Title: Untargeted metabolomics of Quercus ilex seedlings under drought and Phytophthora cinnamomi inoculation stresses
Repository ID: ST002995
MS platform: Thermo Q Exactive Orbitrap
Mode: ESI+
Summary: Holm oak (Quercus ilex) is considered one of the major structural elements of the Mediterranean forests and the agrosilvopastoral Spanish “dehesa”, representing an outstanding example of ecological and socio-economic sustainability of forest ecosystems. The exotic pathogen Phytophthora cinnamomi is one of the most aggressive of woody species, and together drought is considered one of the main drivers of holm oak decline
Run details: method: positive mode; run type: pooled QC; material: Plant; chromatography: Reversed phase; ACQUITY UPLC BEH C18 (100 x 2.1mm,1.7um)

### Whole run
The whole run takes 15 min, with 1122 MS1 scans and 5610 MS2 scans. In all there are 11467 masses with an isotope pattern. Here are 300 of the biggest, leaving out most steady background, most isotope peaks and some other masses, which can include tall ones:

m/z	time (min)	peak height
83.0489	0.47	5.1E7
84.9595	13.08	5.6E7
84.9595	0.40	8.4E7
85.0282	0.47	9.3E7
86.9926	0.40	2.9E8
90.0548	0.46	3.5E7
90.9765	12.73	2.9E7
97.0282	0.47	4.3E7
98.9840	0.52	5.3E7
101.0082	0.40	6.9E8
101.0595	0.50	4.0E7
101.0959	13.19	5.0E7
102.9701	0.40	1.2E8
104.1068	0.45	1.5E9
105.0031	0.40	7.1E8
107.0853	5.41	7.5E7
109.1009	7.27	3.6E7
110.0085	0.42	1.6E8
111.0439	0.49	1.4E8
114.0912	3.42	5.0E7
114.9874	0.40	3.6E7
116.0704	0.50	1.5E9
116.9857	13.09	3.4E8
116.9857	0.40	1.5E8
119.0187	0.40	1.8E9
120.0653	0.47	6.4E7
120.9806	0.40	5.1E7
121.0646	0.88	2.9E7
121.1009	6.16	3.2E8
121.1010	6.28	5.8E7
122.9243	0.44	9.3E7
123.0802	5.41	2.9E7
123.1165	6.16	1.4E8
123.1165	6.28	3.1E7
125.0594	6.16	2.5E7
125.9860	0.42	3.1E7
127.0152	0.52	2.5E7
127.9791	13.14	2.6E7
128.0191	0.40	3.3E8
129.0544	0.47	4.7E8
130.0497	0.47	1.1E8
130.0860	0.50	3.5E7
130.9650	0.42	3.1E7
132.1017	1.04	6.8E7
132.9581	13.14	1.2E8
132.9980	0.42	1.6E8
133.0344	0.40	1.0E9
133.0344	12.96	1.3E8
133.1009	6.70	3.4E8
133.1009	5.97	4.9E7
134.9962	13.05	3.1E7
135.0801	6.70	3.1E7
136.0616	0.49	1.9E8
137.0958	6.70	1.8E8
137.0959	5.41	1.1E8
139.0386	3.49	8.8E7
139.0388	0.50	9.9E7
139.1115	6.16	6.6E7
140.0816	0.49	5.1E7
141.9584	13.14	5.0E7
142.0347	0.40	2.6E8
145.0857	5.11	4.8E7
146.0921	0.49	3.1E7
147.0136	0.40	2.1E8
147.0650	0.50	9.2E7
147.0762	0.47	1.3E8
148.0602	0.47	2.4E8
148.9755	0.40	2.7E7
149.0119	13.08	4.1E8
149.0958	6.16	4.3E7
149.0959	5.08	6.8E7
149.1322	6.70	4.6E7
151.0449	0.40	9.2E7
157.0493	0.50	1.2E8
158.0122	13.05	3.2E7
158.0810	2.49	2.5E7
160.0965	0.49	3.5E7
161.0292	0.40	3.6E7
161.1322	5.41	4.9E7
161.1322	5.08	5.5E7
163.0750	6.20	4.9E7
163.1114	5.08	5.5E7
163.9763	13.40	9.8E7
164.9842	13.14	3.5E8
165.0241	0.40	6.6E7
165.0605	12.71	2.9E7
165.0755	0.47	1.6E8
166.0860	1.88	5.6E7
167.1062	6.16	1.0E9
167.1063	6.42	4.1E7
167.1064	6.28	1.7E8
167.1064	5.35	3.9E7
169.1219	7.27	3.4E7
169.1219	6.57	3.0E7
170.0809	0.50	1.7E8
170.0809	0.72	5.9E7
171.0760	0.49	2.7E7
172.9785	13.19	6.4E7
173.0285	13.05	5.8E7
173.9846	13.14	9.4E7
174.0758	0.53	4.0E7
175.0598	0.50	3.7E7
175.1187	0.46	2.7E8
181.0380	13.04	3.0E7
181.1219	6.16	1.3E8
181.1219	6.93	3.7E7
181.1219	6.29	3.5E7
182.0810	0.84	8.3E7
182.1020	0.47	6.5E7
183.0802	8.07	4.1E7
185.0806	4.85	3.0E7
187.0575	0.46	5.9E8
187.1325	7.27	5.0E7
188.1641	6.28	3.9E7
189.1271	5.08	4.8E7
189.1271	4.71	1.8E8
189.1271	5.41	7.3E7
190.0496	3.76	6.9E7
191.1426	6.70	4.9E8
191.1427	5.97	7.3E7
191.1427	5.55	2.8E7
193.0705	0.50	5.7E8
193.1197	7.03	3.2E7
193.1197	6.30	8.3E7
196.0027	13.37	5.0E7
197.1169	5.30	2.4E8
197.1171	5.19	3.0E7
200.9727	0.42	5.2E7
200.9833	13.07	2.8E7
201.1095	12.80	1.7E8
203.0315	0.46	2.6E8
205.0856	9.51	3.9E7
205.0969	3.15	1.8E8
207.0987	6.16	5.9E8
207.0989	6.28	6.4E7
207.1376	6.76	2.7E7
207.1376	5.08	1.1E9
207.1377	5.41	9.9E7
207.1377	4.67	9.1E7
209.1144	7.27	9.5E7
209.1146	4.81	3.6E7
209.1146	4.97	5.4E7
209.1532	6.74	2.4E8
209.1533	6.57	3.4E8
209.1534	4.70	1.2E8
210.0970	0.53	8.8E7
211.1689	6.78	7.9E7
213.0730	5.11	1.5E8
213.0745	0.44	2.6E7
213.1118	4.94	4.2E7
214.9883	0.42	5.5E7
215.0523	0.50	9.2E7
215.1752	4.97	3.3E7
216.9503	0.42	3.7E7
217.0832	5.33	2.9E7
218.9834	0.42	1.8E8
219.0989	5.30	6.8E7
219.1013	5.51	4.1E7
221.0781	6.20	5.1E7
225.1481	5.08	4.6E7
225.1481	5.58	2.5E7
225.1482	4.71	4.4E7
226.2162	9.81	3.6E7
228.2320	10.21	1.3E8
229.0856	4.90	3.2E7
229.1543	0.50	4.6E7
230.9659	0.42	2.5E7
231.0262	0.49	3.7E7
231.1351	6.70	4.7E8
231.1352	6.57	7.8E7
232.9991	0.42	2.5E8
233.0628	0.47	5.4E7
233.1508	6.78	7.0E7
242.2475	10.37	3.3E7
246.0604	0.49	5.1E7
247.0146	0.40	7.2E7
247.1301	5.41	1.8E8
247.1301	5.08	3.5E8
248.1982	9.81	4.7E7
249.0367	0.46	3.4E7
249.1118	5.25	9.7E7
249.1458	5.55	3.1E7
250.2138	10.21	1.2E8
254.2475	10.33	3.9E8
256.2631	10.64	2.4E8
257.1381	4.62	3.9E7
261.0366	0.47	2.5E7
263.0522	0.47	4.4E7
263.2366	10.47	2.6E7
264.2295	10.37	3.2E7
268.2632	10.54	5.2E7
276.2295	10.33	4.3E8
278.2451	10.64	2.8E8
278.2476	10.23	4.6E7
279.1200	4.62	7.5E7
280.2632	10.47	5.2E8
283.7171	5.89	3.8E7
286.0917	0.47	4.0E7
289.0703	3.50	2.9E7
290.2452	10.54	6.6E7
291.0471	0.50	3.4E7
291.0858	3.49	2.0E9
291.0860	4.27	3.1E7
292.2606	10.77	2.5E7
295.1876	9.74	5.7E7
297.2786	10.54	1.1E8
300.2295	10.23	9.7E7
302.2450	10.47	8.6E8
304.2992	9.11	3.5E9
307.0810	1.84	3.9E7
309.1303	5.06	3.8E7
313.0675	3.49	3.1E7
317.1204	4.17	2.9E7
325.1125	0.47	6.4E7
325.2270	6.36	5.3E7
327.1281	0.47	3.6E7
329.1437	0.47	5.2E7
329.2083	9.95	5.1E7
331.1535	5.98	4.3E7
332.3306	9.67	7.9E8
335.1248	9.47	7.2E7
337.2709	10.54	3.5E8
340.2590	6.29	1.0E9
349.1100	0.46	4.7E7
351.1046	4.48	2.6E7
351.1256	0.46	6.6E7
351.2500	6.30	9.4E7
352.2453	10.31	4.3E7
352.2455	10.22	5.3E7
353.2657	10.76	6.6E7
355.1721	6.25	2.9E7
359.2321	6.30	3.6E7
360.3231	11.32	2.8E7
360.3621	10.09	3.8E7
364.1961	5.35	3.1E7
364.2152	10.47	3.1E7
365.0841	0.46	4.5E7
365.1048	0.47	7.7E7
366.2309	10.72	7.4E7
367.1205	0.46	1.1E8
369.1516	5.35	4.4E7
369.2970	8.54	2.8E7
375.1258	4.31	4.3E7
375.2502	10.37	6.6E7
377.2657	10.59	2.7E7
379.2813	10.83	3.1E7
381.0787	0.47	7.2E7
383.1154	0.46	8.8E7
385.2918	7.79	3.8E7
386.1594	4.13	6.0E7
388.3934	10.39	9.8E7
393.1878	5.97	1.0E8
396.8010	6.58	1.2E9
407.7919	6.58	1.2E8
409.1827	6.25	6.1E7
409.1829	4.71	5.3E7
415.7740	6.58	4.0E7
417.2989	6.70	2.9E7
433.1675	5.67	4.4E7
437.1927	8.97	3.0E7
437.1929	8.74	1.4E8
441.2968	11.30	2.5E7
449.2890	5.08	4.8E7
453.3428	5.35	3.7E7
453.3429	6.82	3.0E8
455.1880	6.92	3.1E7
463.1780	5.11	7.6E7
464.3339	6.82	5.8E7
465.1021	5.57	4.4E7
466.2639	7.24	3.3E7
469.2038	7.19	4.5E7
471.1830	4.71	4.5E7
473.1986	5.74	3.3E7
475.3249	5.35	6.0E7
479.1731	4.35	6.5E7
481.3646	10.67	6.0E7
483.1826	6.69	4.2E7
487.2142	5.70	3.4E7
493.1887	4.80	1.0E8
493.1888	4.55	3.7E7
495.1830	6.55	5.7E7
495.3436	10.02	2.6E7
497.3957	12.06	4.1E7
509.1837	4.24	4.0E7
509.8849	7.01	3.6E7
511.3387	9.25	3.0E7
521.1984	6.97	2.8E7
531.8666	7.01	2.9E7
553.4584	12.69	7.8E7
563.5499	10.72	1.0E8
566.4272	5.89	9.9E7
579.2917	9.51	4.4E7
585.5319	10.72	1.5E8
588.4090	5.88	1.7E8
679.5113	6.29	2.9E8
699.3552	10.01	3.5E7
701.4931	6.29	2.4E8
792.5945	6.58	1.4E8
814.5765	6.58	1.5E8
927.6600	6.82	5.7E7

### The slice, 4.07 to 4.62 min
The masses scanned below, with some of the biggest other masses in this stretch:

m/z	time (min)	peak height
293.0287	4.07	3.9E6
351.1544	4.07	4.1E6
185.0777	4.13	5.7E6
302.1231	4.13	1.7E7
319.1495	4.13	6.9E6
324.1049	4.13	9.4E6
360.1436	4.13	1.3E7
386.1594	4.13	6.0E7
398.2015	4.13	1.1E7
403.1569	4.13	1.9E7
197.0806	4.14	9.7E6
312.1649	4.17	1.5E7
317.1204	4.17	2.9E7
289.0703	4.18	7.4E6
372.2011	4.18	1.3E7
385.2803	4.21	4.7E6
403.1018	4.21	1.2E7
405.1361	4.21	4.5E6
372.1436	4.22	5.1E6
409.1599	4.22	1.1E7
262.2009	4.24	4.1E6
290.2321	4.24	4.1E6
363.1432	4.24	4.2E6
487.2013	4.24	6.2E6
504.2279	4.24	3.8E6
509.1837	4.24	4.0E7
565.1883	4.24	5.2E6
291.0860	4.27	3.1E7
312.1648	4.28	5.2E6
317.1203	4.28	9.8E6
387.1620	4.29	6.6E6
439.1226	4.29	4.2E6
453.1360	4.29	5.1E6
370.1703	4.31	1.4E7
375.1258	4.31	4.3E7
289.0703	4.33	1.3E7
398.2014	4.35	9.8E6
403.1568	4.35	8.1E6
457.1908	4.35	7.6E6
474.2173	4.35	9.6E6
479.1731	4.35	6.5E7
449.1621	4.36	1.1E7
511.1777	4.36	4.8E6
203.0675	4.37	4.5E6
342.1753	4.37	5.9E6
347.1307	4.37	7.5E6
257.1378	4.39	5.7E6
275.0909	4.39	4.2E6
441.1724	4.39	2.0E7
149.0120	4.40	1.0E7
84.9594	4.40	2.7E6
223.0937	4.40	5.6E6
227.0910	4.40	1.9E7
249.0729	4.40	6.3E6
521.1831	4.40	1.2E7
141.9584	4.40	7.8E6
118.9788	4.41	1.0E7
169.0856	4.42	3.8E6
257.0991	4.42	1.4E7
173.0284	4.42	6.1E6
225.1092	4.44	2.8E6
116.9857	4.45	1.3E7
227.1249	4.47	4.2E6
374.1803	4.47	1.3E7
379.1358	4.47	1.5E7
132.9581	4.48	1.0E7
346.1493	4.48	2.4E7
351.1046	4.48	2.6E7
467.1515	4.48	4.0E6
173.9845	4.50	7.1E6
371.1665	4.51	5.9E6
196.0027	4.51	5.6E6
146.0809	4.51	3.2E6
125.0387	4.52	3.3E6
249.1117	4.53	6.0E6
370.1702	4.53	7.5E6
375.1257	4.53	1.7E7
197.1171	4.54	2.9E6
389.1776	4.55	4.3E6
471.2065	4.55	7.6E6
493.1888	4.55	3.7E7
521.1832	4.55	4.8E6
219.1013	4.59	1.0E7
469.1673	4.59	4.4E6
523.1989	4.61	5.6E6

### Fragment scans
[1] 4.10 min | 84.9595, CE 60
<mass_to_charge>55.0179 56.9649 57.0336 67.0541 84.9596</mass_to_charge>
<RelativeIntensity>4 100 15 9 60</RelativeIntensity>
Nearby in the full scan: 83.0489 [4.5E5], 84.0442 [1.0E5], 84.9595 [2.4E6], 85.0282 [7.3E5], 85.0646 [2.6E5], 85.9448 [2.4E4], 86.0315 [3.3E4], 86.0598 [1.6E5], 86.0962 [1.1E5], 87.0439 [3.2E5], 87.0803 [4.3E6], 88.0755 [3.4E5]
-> Reads as inorganic or metal-containing ion. Confidence 0.80.

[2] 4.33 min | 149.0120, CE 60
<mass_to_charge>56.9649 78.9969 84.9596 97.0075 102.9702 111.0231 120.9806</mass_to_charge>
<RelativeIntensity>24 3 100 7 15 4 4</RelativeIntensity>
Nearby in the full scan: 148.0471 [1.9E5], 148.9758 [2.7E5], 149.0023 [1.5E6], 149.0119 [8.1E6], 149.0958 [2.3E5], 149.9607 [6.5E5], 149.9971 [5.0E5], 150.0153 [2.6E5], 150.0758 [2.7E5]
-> Reads as calcium adduct ion (CaC3H9O4+). Confidence 0.72.

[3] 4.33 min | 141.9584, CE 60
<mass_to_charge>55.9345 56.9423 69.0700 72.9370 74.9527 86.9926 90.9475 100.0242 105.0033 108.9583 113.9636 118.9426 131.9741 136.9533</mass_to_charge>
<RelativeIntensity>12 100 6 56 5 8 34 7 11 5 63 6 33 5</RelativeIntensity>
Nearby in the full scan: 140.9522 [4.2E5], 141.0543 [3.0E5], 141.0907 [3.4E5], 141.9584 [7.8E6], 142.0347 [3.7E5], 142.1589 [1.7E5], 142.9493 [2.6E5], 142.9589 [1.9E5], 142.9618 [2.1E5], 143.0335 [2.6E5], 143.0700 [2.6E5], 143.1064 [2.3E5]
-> Reads as inorganic or metal-containing ion. Confidence 0.80.

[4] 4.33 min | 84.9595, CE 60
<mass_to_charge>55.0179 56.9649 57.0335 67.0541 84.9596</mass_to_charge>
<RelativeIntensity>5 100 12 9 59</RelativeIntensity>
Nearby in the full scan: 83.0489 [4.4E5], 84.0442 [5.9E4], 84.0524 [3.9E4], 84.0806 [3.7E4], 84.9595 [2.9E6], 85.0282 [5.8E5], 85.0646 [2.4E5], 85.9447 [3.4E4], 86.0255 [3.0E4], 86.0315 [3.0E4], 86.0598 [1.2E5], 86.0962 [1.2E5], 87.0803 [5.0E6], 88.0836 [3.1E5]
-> Reads as inorganic or metal-containing ion. Confidence 0.80.

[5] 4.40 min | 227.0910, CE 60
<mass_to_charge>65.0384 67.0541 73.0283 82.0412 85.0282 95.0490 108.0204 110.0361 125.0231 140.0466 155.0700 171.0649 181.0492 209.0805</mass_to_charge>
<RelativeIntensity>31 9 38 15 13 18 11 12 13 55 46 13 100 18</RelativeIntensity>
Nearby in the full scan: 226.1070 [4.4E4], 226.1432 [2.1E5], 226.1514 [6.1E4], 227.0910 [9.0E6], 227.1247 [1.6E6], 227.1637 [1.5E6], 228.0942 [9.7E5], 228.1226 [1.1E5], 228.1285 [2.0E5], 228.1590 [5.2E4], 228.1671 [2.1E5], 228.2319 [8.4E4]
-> Precursor loses H2O to 209.0805, C2H6O to 181.0492, C5H8O4 to 95.0490, C6H10O5 to 65.0384. Fragments: 181.0492 C9H9O4+, 155.0700 C8H11O3+, 73.0283 C3H5O2+, 65.0384 C5H5+. Tentatively COc1cc(C(=O)CCO)cc(OC)c1O (C11H14O5, [M+H]+). Confidence 0.58. Likely class: Organooxygen compounds.
Candidates for C11H14O5 [M+H]+, with the chance of each:
COc1cc(C(=O)CCO)cc(OC)c1O: 58%
none of these: 42%

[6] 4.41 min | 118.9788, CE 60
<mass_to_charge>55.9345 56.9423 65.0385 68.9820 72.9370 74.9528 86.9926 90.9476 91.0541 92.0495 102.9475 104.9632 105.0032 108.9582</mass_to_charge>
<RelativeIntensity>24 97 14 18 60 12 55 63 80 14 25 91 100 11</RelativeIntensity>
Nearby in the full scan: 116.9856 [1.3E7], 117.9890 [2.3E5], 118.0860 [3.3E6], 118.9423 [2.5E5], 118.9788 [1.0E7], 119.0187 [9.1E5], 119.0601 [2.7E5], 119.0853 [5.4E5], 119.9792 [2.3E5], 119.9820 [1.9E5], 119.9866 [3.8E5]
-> Reads as iron adduct ion (FeC2H7O2+). Confidence 0.97.

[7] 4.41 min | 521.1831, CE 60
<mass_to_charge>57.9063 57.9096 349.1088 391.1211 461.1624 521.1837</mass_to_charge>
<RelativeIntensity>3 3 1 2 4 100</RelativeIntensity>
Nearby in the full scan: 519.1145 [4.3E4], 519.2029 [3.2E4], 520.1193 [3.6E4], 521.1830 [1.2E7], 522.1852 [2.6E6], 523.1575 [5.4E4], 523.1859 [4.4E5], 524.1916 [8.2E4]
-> Precursor loses C2H4O2 to 461.1624. Assigned product ions: 461.1624 C18H30NaO12+, 391.1211 C14H24NaO11+. Likely formula C20H34O14 ([M+Na]+, ion C20H34NaO14+).

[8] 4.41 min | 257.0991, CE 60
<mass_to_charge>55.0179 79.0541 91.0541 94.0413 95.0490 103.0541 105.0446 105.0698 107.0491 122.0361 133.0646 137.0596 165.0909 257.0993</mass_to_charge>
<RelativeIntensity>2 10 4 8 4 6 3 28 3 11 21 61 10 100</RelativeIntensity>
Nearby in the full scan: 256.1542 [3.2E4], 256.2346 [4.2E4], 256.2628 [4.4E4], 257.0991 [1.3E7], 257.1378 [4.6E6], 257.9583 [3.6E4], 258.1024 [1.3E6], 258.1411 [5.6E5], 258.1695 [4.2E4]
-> Low-mass fragments fit 105.0698 C8H9+, 103.0541 C8H7+, 95.0490 C6H7O+, 91.0541 C7H7+, 79.0541 C6H7+. Ranked ion formulas (unconfirmed): C10H18NaO6+, score 0.27. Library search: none.

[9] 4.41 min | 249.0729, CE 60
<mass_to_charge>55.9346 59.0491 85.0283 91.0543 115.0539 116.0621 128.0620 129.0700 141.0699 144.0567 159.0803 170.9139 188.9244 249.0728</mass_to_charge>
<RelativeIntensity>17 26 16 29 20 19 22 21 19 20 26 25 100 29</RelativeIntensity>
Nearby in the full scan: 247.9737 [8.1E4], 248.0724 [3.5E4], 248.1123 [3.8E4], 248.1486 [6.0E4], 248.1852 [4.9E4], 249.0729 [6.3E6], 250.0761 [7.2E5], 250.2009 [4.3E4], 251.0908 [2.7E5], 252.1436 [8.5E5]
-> Comes out with scan 5, and together they fit one molecule, C11H14O5, as [M+H]+ there and [M+Na]+ here. The ion is then C11H14NaO5+.

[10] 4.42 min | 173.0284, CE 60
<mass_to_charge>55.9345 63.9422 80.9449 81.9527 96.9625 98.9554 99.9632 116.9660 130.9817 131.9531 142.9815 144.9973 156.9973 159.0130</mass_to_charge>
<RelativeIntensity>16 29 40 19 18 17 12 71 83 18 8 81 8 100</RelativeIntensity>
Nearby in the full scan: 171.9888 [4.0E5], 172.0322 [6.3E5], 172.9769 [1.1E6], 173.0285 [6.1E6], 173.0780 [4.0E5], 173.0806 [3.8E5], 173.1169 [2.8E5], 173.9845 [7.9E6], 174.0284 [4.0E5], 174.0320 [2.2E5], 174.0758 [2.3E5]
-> Reads as inorganic or metal-containing ion. Confidence 0.80.

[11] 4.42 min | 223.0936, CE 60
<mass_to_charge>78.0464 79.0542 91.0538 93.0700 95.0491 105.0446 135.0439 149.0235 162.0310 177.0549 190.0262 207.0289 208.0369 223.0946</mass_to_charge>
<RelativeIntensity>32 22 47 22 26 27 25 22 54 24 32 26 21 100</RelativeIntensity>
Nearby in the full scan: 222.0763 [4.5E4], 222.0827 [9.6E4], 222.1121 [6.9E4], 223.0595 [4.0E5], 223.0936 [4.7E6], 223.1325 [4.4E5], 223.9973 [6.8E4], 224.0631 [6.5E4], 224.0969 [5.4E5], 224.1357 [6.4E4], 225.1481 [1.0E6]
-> Fragments: 135.0439 C8H7O2+, 95.0491 C6H7O+, 93.0700 C7H9+, 91.0538 C7H7+, 79.0542 C6H7+. Likely formula C10H16O4 ([M+Na]+, ion C10H16NaO4+). Confidence 0.81.

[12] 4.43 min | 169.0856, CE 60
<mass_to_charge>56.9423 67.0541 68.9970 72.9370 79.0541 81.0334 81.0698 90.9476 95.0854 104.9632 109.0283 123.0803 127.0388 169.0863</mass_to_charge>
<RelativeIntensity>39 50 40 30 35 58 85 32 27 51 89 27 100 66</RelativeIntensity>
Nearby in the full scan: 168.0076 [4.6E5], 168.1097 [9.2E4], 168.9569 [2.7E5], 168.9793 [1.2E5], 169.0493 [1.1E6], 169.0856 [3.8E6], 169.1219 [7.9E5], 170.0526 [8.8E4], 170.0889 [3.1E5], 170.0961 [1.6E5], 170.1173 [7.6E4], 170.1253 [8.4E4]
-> Likely formula C9H12O3 ([M+H]+, ion C9H13O3+). Confidence 0.95.

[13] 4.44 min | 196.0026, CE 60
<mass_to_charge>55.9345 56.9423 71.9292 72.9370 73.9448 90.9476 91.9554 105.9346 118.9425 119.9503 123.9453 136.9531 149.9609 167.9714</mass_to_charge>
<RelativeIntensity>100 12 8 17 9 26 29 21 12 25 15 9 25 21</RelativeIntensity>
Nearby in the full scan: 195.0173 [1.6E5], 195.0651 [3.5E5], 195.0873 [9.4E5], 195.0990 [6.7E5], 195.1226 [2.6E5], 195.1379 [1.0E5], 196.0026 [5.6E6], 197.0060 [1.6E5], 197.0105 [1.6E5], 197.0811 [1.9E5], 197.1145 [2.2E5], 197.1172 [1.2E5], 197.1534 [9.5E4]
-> Reads as inorganic or metal-containing ion. Confidence 0.80.

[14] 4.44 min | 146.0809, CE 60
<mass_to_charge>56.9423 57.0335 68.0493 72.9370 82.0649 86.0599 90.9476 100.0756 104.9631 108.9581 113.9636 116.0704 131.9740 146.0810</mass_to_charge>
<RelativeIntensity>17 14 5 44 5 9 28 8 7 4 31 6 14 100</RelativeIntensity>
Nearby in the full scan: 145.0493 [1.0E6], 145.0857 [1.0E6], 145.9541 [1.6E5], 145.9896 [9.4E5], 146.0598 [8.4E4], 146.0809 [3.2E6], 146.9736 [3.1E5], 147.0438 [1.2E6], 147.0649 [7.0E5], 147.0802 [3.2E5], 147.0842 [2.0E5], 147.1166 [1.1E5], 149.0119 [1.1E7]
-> Precursor loses CH2O to 116.0704, CH2O2 to 100.0756, C2H4O2 to 86.0599, CH2O2 + H2O to 82.0649. Ion formula probably C6H12NO3+. Much of the strong signal is not assigned to this ion.

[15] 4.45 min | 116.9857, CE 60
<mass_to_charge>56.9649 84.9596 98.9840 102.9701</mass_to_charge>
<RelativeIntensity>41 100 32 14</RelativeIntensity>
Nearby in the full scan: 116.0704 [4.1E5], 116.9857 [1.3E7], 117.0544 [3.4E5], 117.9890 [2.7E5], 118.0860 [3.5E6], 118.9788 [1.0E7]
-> Reads as inorganic or metal-containing ion. Confidence 0.80.

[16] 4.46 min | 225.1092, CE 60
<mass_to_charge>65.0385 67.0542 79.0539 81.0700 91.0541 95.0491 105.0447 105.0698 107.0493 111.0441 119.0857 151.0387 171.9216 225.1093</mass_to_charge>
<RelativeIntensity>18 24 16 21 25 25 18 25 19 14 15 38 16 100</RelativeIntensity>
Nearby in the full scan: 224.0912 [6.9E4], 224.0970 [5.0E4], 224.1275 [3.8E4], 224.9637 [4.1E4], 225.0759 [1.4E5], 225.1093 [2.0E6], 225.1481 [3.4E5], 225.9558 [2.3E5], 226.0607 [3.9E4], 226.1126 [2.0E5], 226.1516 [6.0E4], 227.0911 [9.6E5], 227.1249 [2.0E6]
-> Ion formula probably C10H18NaO4+. This spectrum alone may not be enough to confirm it. Confidence 0.79.

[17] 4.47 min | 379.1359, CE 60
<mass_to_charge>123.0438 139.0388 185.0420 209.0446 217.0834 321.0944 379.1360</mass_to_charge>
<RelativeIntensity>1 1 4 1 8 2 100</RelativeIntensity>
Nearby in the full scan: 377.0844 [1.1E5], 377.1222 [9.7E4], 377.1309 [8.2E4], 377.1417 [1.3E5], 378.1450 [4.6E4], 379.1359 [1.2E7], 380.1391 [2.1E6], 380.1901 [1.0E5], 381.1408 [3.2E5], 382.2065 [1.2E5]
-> Assigned product ions: 217.0834 C11H14NaO3+, 185.0420 C6H10NaO5+. Likely formula C17H24O8 ([M+Na]+, ion C17H24NaO8+). Confidence 0.99.

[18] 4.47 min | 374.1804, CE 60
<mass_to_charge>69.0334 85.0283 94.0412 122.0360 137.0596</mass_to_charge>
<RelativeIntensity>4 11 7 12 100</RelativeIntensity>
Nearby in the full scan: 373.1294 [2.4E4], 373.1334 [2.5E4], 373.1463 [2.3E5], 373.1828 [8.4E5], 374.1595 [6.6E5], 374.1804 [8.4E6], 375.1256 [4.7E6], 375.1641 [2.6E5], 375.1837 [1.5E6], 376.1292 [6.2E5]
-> Elutes with scan 17, and together they fit one molecule, C17H24O8, as [M+Na]+ there and [M+NH4]+ here. Tentatively Zingerone I(2)-glucopyranoside, COc1cc(CCC(C)=O)ccc1OC1OC(CO)C(O)C(O)C1O or a related isomer (C17H24O8, [M+NH4]+). Confidence 0.67. Likely class: Organooxygen compounds.

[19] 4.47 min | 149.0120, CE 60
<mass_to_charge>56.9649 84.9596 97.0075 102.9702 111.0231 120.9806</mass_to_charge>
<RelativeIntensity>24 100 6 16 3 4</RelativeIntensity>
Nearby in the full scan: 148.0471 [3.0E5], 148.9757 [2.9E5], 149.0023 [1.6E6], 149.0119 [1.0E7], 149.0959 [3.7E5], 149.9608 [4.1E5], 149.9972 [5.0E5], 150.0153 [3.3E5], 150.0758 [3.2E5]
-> Reads as calcium adduct ion (CaC3H9O4+). Confidence 0.72.

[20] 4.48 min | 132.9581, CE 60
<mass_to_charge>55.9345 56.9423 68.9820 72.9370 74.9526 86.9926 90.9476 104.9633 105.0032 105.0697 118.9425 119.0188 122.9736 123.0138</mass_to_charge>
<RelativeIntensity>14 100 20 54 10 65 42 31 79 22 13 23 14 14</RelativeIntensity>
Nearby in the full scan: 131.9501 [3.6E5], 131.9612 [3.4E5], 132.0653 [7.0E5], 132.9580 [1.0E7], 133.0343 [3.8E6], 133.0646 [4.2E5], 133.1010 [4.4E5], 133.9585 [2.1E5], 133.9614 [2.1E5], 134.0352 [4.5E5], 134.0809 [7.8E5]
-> Reads as inorganic or metal-containing ion. Confidence 0.80.

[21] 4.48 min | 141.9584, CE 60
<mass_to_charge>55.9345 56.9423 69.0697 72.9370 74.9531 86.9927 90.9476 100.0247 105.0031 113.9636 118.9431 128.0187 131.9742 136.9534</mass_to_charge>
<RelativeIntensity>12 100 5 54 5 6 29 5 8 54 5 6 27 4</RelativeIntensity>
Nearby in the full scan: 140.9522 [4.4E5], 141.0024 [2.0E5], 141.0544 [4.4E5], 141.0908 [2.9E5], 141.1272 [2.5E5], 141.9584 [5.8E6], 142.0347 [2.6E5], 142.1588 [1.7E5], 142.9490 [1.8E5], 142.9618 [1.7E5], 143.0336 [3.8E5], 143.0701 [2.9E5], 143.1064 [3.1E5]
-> Reads as inorganic or metal-containing ion. Confidence 0.80.

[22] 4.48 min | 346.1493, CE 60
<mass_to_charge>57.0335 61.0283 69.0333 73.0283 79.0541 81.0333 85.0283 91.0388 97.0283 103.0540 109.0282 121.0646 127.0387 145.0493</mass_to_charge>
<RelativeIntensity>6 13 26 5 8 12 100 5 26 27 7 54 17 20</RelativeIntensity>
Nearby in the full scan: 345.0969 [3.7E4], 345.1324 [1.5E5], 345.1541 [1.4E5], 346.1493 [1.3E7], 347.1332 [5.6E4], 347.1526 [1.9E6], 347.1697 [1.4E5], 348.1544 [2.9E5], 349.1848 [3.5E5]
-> Assigned ions: 145.0493 C6H9O4+, 121.0646 C8H9O+, 103.0540 C8H7+, 97.0283 C5H5O2+, 85.0283 C4H5O2+, 69.0333 C4H5O+. Likely formula C15H20O8 ([M+NH4]+, ion C15H24NO8+). Confidence 1.00.
Candidates for C15H20O8 [M+NH4]+, with the chance of each:
3-phenyllactyl-glucose, O=C(OC1OC(CO)C(O)C(O)C1O)C(O)Cc1ccccc1: 14%
O=C(O)C(Cc1ccccc1)OC1OC(CO)C(O)C(O)C1O (in silico): 6%
O=C(O)C(COC1OC(CO)C(O)C(O)C1O)c1ccccc1: 3%
none of these: 77%

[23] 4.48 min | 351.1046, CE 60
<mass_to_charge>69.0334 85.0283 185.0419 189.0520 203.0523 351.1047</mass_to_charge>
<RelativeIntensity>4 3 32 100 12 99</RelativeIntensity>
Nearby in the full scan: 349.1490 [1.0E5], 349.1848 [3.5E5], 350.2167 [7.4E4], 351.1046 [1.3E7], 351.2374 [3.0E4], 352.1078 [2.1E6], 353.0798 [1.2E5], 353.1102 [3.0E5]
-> Appears at about the same time as scan 22, and together they fit one molecule, C15H20O8, as [M+NH4]+ there and [M+Na]+ here. So this ion is probably C15H20NaO8+.

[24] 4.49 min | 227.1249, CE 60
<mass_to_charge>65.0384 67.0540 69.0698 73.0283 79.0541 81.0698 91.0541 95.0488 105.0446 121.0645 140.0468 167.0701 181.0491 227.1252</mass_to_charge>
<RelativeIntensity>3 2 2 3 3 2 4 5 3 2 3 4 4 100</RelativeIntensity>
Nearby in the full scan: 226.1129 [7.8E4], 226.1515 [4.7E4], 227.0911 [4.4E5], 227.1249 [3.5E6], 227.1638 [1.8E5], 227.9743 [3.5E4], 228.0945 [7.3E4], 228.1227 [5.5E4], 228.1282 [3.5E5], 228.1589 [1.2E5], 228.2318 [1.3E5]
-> Likely formula C10H20O4 ([M+Na]+, ion C10H20NaO4+). Confidence 0.75.

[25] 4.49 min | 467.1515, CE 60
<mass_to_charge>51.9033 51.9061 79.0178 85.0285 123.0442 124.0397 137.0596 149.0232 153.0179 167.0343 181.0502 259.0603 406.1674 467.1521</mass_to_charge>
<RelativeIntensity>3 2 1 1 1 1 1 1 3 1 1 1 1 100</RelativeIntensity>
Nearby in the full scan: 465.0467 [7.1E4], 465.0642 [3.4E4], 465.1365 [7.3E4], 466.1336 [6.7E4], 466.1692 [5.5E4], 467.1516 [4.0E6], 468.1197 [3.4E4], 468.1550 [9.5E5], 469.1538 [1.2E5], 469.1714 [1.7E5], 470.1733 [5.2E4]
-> Likely formula C20H28O11 ([M+Na]+, ion C20H28NaO11+). Confidence 0.93. Likely class: Fatty Acyls. Another ion of the same compound would help confirm this.

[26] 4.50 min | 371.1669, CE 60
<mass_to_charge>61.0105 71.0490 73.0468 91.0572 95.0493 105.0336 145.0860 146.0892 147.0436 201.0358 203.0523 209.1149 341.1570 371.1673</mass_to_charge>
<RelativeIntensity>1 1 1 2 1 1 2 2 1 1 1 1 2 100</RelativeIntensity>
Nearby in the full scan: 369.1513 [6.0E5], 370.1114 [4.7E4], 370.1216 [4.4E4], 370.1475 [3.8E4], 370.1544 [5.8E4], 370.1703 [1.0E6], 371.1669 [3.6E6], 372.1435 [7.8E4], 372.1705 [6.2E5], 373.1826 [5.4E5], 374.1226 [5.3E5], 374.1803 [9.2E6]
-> Precursor loses CH2O to 341.1570, C6H10O5 to 209.1149. Fragments: 341.1570 C15H26NaO7+, 145.0860 C7H13O3+, 95.0493 C6H7O+. Likely formula C16H28O8 ([M+Na]+, ion C16H28NaO8+). Confidence 0.73.

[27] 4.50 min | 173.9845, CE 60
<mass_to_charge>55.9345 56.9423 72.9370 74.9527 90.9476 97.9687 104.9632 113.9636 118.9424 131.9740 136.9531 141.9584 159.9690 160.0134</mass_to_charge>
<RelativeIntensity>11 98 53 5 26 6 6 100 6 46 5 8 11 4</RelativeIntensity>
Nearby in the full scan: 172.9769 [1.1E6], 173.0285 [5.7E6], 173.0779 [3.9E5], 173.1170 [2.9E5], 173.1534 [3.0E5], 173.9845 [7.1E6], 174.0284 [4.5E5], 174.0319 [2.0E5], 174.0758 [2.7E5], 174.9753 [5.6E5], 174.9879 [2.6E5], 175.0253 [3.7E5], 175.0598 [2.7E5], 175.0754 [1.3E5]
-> Reads as inorganic or metal-containing ion. Confidence 0.80.

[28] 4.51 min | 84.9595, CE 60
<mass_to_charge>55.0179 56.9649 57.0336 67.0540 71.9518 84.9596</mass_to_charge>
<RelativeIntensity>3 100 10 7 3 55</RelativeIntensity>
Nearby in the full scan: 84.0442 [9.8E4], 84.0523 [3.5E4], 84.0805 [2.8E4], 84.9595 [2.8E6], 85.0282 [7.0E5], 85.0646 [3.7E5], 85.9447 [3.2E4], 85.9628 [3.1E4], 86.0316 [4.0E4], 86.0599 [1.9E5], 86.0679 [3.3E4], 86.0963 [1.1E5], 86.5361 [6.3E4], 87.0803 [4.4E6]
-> Reads as inorganic or metal-containing ion. Confidence 0.80.

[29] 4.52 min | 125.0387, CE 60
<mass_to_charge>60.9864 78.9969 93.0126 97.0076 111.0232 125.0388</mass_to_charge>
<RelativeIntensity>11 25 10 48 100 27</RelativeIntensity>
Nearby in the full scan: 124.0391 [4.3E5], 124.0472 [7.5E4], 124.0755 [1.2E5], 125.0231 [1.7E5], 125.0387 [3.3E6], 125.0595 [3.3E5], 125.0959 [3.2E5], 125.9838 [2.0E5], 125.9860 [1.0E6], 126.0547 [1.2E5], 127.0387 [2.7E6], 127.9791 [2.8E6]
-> Reads as aluminium adduct ion (AlC2H10O4+). Confidence 0.86.

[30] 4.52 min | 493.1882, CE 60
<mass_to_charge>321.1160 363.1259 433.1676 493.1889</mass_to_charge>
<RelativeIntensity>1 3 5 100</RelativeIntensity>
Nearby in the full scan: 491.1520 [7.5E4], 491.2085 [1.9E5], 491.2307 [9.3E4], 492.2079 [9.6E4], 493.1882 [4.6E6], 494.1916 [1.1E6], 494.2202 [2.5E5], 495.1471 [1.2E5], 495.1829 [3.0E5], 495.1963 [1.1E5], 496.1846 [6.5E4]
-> Precursor loses C2H4O2 to 433.1676. Assigned ions: 433.1676 C17H30NaO11+, 363.1259 C13H24NaO10+, 321.1160 C11H22NaO9+. Likely formula C19H34O13 ([M+Na]+, ion C19H34NaO13+). Confidence 0.83.

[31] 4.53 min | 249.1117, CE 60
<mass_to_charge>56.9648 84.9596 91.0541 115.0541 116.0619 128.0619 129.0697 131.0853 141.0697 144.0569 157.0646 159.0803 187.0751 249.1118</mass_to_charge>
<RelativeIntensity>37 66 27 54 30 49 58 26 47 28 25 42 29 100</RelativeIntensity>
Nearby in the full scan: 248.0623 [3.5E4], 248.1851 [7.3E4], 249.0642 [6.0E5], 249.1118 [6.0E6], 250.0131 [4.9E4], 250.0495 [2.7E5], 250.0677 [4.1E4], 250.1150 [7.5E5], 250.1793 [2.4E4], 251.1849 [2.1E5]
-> Assigned ions: 141.0697 C11H9+, 129.0697 C10H9+, 115.0541 C9H7+. The ion is C14H17O4+. Confidence 1.00.

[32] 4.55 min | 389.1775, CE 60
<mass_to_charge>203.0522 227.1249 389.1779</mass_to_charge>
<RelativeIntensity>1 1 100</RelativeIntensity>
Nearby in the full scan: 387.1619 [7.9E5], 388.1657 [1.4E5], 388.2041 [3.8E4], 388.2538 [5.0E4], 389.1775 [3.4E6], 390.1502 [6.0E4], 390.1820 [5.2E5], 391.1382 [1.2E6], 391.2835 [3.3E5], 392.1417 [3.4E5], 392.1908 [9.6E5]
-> Precursor loses C6H10O5 to 227.1249. The ion is C16H30NaO9+. This scan alone may not settle the call. Confidence 0.94.
Candidates for C16H30O9 [M+Na]+, with the chance of each:
C=C(CCC(O)C(C)(C)OC1OC(CO)C(O)C(O)C1O)C(O)CO: 10%
CC(C)C(=O)CC(COC1OC(CO)C(O)C(O)C1O)C(O)C(C)O: 6%
3-O-mannosyl-3,5-dihydrodecanoic acid, CCCCCC(O)CC(CC(=O)O)OC1OC(CO)C(O)C(O)C1O: 4%
none of these: 80%

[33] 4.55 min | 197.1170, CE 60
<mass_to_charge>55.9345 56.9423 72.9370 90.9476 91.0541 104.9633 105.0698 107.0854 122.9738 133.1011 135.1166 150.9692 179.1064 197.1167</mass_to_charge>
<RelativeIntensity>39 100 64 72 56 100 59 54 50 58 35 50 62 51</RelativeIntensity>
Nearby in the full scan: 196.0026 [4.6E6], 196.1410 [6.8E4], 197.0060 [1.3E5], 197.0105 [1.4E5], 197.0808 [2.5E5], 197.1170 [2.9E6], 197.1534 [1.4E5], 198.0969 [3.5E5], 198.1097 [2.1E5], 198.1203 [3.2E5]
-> Precursor loses H2O to 179.1064, CH2O2 + H2O to 133.1011. The ion is C11H17O3+. Much of the strong signal is not assigned to this ion.

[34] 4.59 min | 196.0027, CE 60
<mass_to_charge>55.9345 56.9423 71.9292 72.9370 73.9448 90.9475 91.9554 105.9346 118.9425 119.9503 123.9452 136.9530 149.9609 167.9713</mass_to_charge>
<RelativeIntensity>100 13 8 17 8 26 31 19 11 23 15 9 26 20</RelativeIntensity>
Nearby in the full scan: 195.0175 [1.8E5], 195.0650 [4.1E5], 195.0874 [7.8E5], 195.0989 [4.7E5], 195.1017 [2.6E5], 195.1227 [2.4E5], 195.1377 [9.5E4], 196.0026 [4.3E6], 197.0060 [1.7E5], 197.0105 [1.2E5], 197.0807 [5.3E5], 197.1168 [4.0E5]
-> Reads as inorganic or metal-containing ion. Confidence 0.80.

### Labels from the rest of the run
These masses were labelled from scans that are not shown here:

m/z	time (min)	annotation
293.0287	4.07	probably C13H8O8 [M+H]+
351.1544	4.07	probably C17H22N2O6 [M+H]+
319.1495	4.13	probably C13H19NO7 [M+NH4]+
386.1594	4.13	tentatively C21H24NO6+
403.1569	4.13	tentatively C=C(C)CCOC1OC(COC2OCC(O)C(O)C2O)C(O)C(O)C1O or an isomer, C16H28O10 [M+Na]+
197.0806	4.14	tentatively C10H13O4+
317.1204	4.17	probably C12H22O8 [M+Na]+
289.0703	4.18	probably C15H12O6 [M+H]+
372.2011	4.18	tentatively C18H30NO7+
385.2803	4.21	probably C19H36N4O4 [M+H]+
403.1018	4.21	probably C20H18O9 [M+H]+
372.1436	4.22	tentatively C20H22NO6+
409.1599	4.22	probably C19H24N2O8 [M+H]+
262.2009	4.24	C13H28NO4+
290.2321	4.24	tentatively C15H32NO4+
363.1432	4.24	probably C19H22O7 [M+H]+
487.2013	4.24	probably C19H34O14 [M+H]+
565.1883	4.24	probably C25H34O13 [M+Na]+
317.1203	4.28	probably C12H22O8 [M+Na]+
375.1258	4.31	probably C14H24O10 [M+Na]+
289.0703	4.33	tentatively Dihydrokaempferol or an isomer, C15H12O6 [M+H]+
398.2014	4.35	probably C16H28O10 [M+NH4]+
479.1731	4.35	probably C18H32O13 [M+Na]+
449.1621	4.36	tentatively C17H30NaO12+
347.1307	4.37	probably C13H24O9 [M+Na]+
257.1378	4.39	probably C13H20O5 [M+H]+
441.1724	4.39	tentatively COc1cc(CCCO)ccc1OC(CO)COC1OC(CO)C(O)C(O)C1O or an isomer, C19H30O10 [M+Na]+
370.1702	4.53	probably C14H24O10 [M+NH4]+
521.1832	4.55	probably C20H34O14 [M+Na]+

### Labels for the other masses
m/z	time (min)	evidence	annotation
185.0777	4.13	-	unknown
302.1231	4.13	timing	probably [M+H]+ of the molecule that gives 319.1495 (C13H19NO7)
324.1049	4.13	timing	probably [M+Na]+ of the molecule that gives 319.1495 (C13H19NO7)
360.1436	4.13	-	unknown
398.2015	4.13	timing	probably [M+NH4]+ of the molecule that gives 403.1569 (tentatively C=C(C)CCOC1OC(COC2OCC(O)C(O)C2O)C(O)C(O)C1O or an isomer)
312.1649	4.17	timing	probably [M+NH4]+ of the molecule that gives 317.1204 (C12H22O8)
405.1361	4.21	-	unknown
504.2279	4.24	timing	probably [M+NH4]+ of the molecule that gives 487.2013 (C19H34O14)
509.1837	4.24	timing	probably [M+Na]+ of the molecule that gives 487.2013 (C19H34O14)
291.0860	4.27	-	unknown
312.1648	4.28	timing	probably [M+NH4]+ of the molecule that gives 317.1203 (C12H22O8)
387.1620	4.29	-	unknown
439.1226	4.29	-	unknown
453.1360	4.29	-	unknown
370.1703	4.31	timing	probably [M+NH4]+ of the molecule that gives 375.1258 (C14H24O10)
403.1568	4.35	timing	probably [M+Na]+ of the molecule that gives 398.2014 (C16H28O10)
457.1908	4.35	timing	probably [M+H]+ of the molecule that gives 479.1731 (C18H32O13)
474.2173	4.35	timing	probably [M+NH4]+ of the molecule that gives 479.1731 (C18H32O13)
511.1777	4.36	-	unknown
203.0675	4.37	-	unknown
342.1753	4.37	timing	probably [M+NH4]+ of the molecule that gives 347.1307 (C13H24O9)
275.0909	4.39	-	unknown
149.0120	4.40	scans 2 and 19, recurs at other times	probably a calcium adduct ion (perhaps background, or a peak's tail)
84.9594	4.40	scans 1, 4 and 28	probably an inorganic or metal-containing ion
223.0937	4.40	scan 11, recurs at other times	probably C10H16O4 [M+Na]+ (perhaps background, or a peak's tail)
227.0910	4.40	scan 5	tentatively COc1cc(C(=O)CCO)cc(OC)c1O, C11H14O5 [M+H]+
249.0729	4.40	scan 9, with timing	probably [M+Na]+ of the molecule that gives 227.0910 (tentatively COc1cc(C(=O)CCO)cc(OC)c1O)
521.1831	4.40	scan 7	probably C20H34O14 [M+Na]+
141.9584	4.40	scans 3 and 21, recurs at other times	probably an inorganic or metal-containing ion (perhaps background, or a peak's tail)
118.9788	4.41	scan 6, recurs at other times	probably an iron adduct ion (perhaps background, or a peak's tail)
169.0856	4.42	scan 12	probably C9H12O3 [M+H]+
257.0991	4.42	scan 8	unknown
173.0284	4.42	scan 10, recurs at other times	probably an inorganic or metal-containing ion (perhaps background, or a peak's tail)
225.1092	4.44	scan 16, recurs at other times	tentatively C10H18NaO4+ (perhaps background, or a peak's tail)
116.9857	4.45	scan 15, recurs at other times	probably an inorganic or metal-containing ion (perhaps background, or a peak's tail)
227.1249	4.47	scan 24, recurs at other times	probably C10H20O4 [M+Na]+ (perhaps background, or a peak's tail)
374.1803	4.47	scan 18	tentatively Zingerone I(2)-glucopyranoside or an isomer, C17H24O8 [M+NH4]+
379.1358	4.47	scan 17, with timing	probably [M+Na]+ of the molecule that gives 374.1803 (tentatively Zingerone I(2)-glucopyranoside or an isomer)
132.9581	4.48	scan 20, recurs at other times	probably an inorganic or metal-containing ion (perhaps background, or a peak's tail)
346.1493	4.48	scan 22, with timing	probably [M+NH4]+ of the molecule that gives 351.1046 (C15H20O8)
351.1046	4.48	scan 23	probably C15H20O8 [M+Na]+
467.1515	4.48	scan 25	probably C20H28O11 [M+Na]+
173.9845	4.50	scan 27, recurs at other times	probably an inorganic or metal-containing ion (perhaps background, or a peak's tail)
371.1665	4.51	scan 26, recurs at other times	probably C16H28O8 [M+Na]+ (perhaps background, or a peak's tail)
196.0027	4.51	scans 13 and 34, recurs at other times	probably an inorganic or metal-containing ion (perhaps background, or a peak's tail)
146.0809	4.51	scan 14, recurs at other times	tentatively C6H12NO3+ (the spectrum may be mixed) (perhaps background, or a peak's tail)
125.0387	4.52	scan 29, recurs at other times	probably an aluminium adduct ion (perhaps background, or a peak's tail)
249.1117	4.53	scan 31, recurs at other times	C14H17O4+ (perhaps background, or a peak's tail)
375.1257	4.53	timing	probably [M+Na]+ of the molecule that gives 370.1702 (C14H24O10)
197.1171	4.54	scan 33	probably C11H17O3+ (the spectrum may be mixed)
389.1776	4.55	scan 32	probably C16H30NaO9+
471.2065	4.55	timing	probably [M+H]+ of the molecule that gives 493.1888 (C19H34O13)
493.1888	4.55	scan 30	probably C19H34O13 [M+Na]+
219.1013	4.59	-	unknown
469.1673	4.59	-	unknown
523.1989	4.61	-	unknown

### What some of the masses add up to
- At 4.13 min, 2 masses probably come from one molecule, tentatively C=C(C)CCOC1OC(COC2OCC(O)C(O)C2O)C(O)C(O)C1O or an isomer (C16H28O10): 403.1569 [M+Na]+ and 398.2015 [M+NH4]+.
- At 4.13 min, 3 masses probably come from one molecule, C13H19NO7: 319.1495 [M+NH4]+, 302.1231 [M+H]+ and 324.1049 [M+Na]+.
- At 4.17 min, 2 masses probably come from one molecule, C12H22O8: 317.1204 [M+Na]+ and 312.1649 [M+NH4]+.
- At 4.24 min, 3 masses probably come from one molecule, C19H34O14: 487.2013 [M+H]+, 509.1837 [M+Na]+ and 504.2279 [M+NH4]+.
- At 4.28 min, 2 masses probably come from one molecule, C12H22O8: 317.1203 [M+Na]+ and 312.1648 [M+NH4]+.
- At 4.31 min, 2 masses probably come from one molecule, C14H24O10: 375.1258 [M+Na]+ and 370.1703 [M+NH4]+.
- At 4.35 min, 3 masses probably come from one molecule, C18H32O13: 479.1731 [M+Na]+, 457.1908 [M+H]+ and 474.2173 [M+NH4]+.
- At 4.35 min, 2 masses probably come from one molecule, C16H28O10: 398.2014 [M+NH4]+ and 403.1568 [M+Na]+.
- At 4.37 min, 2 masses probably come from one molecule, C13H24O9: 347.1307 [M+Na]+ and 342.1753 [M+NH4]+.
- At 4.40 min, 2 masses probably come from one molecule, tentatively COc1cc(C(=O)CCO)cc(OC)c1O (C11H14O5): 227.0910 [M+H]+ and 249.0729 [M+Na]+.
- At 4.47 min, 2 masses probably come from one molecule, tentatively Zingerone I(2)-glucopyranoside or an isomer (C17H24O8): 374.1803 [M+NH4]+ and 379.1358 [M+Na]+.
- At 4.48 min, 2 masses probably come from one molecule, C15H20O8: 351.1046 [M+Na]+ and 346.1493 [M+NH4]+.
- At 4.53 min, 2 masses probably come from one molecule, C14H24O10: 370.1702 [M+NH4]+ and 375.1257 [M+Na]+.
- At 4.55 min, 2 masses probably come from one molecule, C19H34O13: 493.1888 [M+Na]+ and 471.2065 [M+H]+.